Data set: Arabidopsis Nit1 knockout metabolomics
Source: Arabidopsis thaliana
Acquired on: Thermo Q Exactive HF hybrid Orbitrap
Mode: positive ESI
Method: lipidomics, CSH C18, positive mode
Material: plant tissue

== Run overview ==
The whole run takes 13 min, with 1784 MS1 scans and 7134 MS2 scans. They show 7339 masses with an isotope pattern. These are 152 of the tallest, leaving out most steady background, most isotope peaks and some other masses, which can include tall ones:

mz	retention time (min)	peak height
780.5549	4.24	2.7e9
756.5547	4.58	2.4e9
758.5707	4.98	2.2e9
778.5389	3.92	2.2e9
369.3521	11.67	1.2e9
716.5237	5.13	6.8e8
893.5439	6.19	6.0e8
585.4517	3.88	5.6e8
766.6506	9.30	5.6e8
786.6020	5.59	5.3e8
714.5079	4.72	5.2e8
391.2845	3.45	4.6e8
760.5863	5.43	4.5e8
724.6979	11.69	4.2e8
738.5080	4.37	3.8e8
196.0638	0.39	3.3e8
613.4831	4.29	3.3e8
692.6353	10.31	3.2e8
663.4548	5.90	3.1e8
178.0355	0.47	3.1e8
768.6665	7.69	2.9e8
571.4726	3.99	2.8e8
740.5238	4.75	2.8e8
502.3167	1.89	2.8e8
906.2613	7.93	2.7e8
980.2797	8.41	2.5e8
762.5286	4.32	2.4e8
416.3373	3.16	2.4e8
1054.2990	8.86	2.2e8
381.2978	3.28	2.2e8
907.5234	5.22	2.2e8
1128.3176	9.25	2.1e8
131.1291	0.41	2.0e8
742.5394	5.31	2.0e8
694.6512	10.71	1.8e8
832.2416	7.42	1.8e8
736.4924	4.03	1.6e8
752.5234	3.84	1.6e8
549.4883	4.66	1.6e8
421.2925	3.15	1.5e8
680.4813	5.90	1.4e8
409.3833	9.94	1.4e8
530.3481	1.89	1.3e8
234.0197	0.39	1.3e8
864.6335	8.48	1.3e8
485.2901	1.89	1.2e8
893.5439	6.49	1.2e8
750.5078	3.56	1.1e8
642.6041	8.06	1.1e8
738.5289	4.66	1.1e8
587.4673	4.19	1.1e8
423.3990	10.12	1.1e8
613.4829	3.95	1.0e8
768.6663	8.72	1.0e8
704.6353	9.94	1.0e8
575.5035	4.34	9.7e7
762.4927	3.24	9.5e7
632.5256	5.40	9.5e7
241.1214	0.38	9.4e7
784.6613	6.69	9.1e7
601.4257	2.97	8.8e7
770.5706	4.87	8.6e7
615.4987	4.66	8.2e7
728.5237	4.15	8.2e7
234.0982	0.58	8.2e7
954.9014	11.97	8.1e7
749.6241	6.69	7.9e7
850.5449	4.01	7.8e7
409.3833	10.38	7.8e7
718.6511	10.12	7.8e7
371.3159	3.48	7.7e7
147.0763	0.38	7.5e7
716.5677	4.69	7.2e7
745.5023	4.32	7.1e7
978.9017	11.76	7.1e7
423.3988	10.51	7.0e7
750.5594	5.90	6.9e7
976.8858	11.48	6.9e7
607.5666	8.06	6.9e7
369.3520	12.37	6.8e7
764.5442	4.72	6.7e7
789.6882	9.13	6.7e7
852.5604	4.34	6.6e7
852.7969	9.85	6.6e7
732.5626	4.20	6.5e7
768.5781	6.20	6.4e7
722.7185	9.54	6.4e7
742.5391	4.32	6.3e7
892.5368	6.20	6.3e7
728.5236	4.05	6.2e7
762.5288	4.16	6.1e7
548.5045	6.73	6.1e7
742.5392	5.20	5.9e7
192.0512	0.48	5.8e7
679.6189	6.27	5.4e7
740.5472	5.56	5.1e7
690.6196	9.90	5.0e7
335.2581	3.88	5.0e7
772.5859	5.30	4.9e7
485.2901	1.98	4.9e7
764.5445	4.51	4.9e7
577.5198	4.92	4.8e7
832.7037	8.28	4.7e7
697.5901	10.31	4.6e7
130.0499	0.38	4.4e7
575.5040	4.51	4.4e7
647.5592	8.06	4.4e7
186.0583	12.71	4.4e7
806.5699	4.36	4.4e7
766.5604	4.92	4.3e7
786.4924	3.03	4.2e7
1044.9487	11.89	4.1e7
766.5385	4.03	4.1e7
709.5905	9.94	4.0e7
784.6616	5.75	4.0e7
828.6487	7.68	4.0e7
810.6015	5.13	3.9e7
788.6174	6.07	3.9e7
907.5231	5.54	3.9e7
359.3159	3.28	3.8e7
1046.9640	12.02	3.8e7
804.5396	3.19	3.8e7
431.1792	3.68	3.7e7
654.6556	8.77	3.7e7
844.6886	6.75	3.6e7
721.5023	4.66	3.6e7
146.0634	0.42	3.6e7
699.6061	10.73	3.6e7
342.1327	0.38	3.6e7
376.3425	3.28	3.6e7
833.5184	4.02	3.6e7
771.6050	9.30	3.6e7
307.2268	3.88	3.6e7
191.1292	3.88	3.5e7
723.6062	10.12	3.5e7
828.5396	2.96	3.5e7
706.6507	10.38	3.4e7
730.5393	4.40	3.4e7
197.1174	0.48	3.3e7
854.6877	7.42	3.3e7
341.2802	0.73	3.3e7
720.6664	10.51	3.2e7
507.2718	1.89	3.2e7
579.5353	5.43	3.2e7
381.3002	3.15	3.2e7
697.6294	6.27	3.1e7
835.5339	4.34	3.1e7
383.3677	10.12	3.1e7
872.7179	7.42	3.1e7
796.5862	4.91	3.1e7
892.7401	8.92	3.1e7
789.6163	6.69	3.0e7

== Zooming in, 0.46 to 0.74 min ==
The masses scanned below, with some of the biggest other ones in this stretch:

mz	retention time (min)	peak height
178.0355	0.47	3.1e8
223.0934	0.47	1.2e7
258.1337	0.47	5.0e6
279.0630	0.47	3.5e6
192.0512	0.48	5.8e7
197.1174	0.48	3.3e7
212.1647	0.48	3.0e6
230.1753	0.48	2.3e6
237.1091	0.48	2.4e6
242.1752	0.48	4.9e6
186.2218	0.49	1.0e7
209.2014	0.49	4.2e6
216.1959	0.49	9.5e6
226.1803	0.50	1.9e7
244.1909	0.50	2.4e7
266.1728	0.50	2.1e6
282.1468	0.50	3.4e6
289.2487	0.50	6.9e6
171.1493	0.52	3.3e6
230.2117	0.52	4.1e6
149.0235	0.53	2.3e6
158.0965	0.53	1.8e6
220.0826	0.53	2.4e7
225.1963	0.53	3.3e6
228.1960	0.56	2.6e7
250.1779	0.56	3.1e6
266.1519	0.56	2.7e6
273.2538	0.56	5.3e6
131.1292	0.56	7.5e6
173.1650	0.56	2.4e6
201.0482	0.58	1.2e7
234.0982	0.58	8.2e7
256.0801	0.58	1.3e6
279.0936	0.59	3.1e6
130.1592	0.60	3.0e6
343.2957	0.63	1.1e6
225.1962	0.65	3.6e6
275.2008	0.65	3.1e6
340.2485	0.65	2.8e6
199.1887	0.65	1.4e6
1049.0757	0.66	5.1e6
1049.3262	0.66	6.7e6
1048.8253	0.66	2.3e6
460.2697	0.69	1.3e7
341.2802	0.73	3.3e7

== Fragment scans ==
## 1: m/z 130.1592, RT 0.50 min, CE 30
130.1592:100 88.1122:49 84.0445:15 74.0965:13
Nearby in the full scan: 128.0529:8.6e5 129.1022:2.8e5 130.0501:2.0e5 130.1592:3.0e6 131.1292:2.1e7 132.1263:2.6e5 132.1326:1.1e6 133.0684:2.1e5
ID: The ion is C8H20N+. May be an in-source fragment.
Peak assignments: m/z 74.0965 C4H12N+ (loss of C4H8); m/z 88.1122 C5H14N+ (loss of C3H6); m/z 130.1592 C8H20N+ precursor

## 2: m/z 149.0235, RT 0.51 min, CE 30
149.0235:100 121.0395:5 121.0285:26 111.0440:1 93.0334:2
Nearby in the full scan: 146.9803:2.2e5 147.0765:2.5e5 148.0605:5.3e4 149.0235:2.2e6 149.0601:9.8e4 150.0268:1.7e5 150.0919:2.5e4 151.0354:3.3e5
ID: The ion is C8H5O3+. May be an in-source fragment.
Peak assignments: m/z 93.0334 C6H5O+ (loss of C2O2); m/z 121.0285 C7H5O2+ (loss of CO); m/z 149.0235 C8H5O3+ precursor

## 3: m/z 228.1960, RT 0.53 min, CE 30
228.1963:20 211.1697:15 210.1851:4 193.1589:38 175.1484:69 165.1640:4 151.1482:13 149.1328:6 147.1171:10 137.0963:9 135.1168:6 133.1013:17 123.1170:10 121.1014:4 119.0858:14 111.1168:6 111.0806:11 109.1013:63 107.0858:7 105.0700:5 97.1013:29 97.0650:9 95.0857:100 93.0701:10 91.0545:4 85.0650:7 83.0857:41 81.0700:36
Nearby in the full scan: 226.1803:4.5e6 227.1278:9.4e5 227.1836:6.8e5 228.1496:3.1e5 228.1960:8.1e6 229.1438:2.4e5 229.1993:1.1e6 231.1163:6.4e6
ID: The ion is C13H26NO2+.
Peak assignments: m/z 81.0700 C6H9+ (loss of C7H17NO2); m/z 83.0857 C6H11+ (loss of C7H15NO2); m/z 85.0650 C5H9O+ (loss of C8H17NO); m/z 91.0545 C7H7+; m/z 93.0701 C7H9+; m/z 95.0857 C7H11+ (loss of C6H15NO2); m/z 97.0650 C6H9O+ (loss of C7H17NO); m/z 97.1013 C7H13+ (loss of C6H13NO2); m/z 105.0700 C8H9+; m/z 107.0858 C8H11+; m/z 109.1013 C8H13+ (loss of C5H13NO2); m/z 111.0806 C7H11O+ (loss of C6H15NO); m/z 111.1168 C8H15+ (loss of C5H11NO2); m/z 119.0858 C9H11+; m/z 123.1170 C9H15+ (loss of C4H11NO2); m/z 133.1013 C10H13+; m/z 135.1168 C10H15+; m/z 147.1171 C11H15+; m/z 149.1328 C11H17+; m/z 151.1482 C11H19+ (loss of C2H7NO2); m/z 165.1640 C12H21+ (loss of CH5NO2); m/z 175.1484 C13H19+ (loss of 2 H2O + NH3); m/z 193.1589 C13H21O+ (loss of H2O + NH3); m/z 210.1851 C13H24NO+ (loss of H2O); m/z 211.1697 C13H23O2+ (loss of NH3); m/z 228.1963 C13H26NO2+ precursor

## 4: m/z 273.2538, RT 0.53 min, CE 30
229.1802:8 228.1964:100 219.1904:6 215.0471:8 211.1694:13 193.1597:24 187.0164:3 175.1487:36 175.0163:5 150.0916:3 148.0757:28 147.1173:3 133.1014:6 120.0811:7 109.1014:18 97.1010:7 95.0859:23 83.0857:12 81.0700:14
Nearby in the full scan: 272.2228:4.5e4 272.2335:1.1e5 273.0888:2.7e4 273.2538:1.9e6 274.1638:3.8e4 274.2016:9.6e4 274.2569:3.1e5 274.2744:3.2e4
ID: The ion is C15H33N2O2+. Another ion of the same compound would help confirm this.
Peak assignments: m/z 81.0700 C6H9+; m/z 83.0857 C6H11+ (loss of C9H22N2O2); m/z 95.0859 C7H11+; m/z 97.1010 C7H13+ (loss of C8H20N2O2); m/z 109.1014 C8H13+; m/z 120.0811 C8H10N+; m/z 133.1014 C10H13+; m/z 228.1964 C13H26NO2+ (loss of C2H7N)

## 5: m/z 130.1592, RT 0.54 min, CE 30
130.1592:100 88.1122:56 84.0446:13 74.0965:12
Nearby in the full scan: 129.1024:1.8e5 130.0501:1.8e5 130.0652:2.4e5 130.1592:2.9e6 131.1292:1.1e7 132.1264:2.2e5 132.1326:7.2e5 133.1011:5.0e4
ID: The ion is C8H20N+. May be an in-source fragment.
Peak assignments: m/z 74.0965 C4H12N+ (loss of C4H8); m/z 88.1122 C5H14N+ (loss of C3H6); m/z 130.1592 C8H20N+ precursor

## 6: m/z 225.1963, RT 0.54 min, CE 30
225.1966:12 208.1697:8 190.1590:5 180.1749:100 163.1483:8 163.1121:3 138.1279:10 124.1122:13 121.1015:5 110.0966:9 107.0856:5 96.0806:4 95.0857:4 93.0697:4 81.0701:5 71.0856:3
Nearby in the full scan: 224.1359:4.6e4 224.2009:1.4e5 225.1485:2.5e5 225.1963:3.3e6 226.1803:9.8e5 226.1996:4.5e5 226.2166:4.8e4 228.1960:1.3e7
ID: C13H25N2O+; most likely C13H24N2O as [M+H]+. No structure assigned.
Peak assignments: m/z 81.0701 C6H9+ (loss of C7H16N2O); m/z 93.0697 C7H9+ (loss of C6H16N2O); m/z 95.0857 C7H11+ (loss of C6H14N2O); m/z 107.0856 C8H11+ (loss of C5H14N2O); m/z 110.0966 C7H12N+ (loss of C6H13NO); m/z 124.1122 C8H14N+ (loss of C5H11NO); m/z 138.1279 C9H16N+ (loss of C4H9NO); m/z 163.1483 C12H19+ (loss of CH6N2O); m/z 180.1749 C12H22N+ (loss of CH3NO); m/z 190.1590 C13H20N+ (loss of H2O + NH3); m/z 208.1697 C13H22NO+ (loss of NH3); m/z 225.1966 C13H25N2O+ precursor

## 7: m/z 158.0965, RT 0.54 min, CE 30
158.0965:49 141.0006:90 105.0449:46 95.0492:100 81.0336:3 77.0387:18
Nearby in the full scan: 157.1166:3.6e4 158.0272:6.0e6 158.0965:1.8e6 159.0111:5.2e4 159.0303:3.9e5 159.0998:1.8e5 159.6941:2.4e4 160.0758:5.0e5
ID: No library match. Formula: undetermined. By mass alone: 77.0387 C6H5+. The spectrum may be mixed.

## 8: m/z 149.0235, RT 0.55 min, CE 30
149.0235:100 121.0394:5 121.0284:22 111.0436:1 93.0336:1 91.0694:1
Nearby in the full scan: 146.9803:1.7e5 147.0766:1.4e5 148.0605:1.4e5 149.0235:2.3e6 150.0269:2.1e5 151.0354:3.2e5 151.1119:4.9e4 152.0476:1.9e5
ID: The ion is C8H5O3+. May be an in-source fragment.
Peak assignments: m/z 93.0336 C6H5O+ (loss of C2O2); m/z 121.0284 C7H5O2+ (loss of CO); m/z 149.0235 C8H5O3+ precursor

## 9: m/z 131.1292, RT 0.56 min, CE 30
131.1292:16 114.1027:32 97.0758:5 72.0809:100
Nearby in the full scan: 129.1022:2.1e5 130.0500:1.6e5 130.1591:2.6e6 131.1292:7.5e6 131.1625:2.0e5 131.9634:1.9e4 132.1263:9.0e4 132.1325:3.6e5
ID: Agmatine, N=C(N)NCCCCN; C5H14N4, [M+H]+. No standard was run.
Peak assignments: m/z 72.0809 C4H10N+ (*CCCCN); m/z 114.1027 C5H12N3+ (loss of NH3); m/z 131.1292 C5H15N4+ precursor
Chance of each structure for C5H14N4 [M+H]+: Agmatine, N=C(N)NCCCCN (93%); something else (7%)

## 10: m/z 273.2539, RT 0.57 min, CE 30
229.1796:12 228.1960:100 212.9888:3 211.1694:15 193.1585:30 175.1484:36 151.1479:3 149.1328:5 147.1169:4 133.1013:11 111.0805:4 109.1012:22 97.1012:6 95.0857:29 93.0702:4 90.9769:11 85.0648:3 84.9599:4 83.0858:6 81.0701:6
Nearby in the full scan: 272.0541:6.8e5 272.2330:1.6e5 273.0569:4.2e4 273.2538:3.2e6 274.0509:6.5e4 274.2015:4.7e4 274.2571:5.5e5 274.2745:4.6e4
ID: The ion is C15H33N2O2+. Another ion of the same compound would help confirm this.
Peak assignments: m/z 81.0701 C6H9+; m/z 83.0858 C6H11+ (loss of C9H22N2O2); m/z 95.0857 C7H11+; m/z 97.1012 C7H13+ (loss of C8H20N2O2); m/z 109.1012 C8H13+; m/z 111.0805 C7H11O+; m/z 133.1013 C10H13+; m/z 149.1328 C11H17+; m/z 228.1960 C13H26NO2+ (loss of C2H7N)

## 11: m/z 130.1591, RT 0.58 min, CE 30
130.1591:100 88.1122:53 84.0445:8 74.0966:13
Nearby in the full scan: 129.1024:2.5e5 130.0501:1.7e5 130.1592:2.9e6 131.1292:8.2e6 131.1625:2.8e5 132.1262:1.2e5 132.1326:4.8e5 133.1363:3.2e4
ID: The ion is C8H20N+. Likely class: Organonitrogen compounds.
Peak assignments: m/z 74.0966 C4H12N+ (loss of C4H8); m/z 88.1122 C5H14N+ (loss of C3H6); m/z 130.1591 C8H20N+ precursor

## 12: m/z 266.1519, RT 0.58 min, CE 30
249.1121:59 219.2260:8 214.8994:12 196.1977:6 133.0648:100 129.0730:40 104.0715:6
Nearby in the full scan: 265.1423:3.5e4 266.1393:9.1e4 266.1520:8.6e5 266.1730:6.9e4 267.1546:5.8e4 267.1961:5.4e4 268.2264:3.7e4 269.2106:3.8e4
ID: Appears at about the same time as scan 3, and together they fit one molecule, C13H25NO2, as [M+H]+ there and [M+K]+ here. Without that clue: Reads as siloxane background ion. This scan alone may not settle the call.

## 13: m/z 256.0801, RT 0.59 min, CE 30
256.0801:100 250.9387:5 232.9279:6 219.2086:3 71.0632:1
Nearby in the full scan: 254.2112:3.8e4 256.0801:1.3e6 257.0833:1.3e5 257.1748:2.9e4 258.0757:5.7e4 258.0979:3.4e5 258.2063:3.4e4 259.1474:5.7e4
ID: The ion is C10H19NNaOS2+. Another ion of the same compound would help confirm this.

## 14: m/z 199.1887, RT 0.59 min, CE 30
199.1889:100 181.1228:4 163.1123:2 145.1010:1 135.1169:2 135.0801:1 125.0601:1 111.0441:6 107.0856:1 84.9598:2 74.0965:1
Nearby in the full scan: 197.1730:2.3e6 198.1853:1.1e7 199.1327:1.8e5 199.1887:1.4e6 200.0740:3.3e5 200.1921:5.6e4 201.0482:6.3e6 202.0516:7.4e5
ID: Ion formula probably C12H24NO+. The selected precursor is its M+1 isotope peak.

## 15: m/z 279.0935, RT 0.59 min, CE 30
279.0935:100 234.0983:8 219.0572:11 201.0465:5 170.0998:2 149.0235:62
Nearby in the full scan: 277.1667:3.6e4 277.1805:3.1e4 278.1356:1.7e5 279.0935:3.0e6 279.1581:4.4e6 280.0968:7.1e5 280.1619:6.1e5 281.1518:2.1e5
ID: The ion is C18H16OP+. The spectrum may be mixed.

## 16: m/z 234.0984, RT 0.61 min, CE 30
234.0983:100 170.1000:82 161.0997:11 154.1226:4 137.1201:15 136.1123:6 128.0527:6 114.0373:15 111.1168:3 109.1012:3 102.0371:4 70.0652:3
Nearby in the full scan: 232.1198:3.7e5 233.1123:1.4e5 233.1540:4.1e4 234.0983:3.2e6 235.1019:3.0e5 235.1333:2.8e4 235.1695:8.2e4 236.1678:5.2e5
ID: [M+H]+, C10H19NOS2, CS(=O)CCCCCCCCN=C=S, 1-isothiocyanato-8-methanesulfinyloctane [level 2].
Peak assignments: m/z 114.0373 C5H8NS+ (*CCCCN=C=S); m/z 128.0527 C6H10NS+ (*CCCCCN=C=S); m/z 136.1123 C9H14N+; m/z 161.0997 C8H17OS+ (*CCCCCCCS(C)=O); m/z 170.1000 C9H16NS+ (*CCCCCCCCN=C=S); m/z 234.0983 C10H20NOS2+ precursor

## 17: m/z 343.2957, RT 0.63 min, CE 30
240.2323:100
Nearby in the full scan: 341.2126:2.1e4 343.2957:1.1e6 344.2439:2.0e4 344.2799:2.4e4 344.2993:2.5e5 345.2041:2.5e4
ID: The ion is C19H39N2O3+. This scan alone may not settle the call.
Peak assignments: m/z 240.2323 C15H30NO+ (loss of C4H9NO2)

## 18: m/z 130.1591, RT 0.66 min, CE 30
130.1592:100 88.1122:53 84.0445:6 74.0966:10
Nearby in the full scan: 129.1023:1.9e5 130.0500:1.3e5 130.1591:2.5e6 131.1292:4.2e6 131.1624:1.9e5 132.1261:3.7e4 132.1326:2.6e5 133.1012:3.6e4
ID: The ion is C8H20N+. Likely class: Organonitrogen compounds.
Peak assignments: m/z 74.0966 C4H12N+ (loss of C4H8); m/z 88.1122 C5H14N+ (loss of C3H6); m/z 130.1592 C8H20N+ precursor

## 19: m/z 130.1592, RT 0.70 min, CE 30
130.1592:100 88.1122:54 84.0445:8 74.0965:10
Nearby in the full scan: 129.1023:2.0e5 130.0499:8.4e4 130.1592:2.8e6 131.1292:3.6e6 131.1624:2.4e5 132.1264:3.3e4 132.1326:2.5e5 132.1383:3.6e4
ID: The ion is C8H20N+. Likely class: Organonitrogen compounds.
Peak assignments: m/z 74.0965 C4H12N+ (loss of C4H8); m/z 88.1122 C5H14N+ (loss of C3H6); m/z 130.1592 C8H20N+ precursor

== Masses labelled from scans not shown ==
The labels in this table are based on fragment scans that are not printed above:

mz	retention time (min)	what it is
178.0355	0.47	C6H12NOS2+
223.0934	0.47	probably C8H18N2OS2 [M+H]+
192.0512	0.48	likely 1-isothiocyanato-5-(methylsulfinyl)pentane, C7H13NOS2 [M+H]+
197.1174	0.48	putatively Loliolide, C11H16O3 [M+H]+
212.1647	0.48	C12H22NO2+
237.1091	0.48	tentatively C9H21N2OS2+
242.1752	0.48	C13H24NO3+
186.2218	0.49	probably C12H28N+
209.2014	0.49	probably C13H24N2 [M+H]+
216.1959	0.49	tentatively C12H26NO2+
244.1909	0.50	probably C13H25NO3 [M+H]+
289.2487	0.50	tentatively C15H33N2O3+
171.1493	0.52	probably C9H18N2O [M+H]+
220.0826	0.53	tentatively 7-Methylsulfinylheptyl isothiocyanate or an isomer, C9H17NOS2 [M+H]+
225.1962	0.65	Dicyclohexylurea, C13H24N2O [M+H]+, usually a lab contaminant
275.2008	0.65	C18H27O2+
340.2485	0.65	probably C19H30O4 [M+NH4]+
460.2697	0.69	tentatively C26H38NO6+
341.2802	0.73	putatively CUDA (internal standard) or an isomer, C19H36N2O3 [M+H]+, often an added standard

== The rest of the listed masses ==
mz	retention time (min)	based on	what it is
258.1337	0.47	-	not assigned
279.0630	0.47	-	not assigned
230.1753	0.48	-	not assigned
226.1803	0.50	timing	probably [M+H-H2O]+ of the molecule that gives 244.1909 (C13H25NO3)
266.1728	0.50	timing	probably [M+Na]+ of the molecule that gives 244.1909 (C13H25NO3)
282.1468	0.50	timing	probably [M+K]+ of the molecule that gives 244.1909 (C13H25NO3)
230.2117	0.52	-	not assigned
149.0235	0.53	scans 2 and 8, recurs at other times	C8H5O3+ (perhaps background, or a peak's tail)
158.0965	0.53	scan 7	not assigned
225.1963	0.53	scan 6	probably C13H24N2O [M+H]+
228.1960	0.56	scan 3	C13H26NO2+, which with 250.1779 and 266.1519 fits [M+H]+ of C13H25NO2
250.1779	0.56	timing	probably [M+Na]+ of the molecule that gives 228.1960 (C13H25NO2)
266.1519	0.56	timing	probably [M+K]+ of the molecule that gives 228.1960 (C13H25NO2)
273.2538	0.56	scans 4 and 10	probably C15H33N2O2+
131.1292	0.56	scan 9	Agmatine, C5H14N4 [M+H]+
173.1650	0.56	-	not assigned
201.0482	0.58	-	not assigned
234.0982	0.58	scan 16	putatively 1-isothiocyanato-8-methanesulfinyloctane, C10H19NOS2 [M+H]+
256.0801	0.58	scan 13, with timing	probably [M+Na]+ of the molecule that gives 234.0982 (putatively 1-isothiocyanato-8-methanesulfinyloctane)
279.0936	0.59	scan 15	probably C18H16OP+ (the spectrum may be mixed)
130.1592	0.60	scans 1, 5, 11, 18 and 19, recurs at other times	C8H20N+ (perhaps background, or a peak's tail)
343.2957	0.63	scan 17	probably C19H39N2O3+
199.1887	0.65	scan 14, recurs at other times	perhaps an isotope peak of C12H24NO+ (perhaps background, or a peak's tail)
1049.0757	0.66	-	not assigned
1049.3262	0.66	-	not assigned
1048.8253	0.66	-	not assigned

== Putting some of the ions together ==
- At 0.50 min, 4 masses probably come from one molecule, C13H25NO3: 244.1909 [M+H]+, 266.1728 [M+Na]+, 282.1468 [M+K]+ and 226.1803 [M+H-H2O]+.
- At 0.56 min, 3 masses probably come from one molecule, C13H25NO2: 228.1960 [M+H]+, 250.1779 [M+Na]+ and 266.1519 [M+K]+.
- At 0.58 min, 2 masses probably come from one molecule, putatively 1-isothiocyanato-8-methanesulfinyloctane (C10H19NOS2): 234.0982 [M+H]+ and 256.0801 [M+Na]+.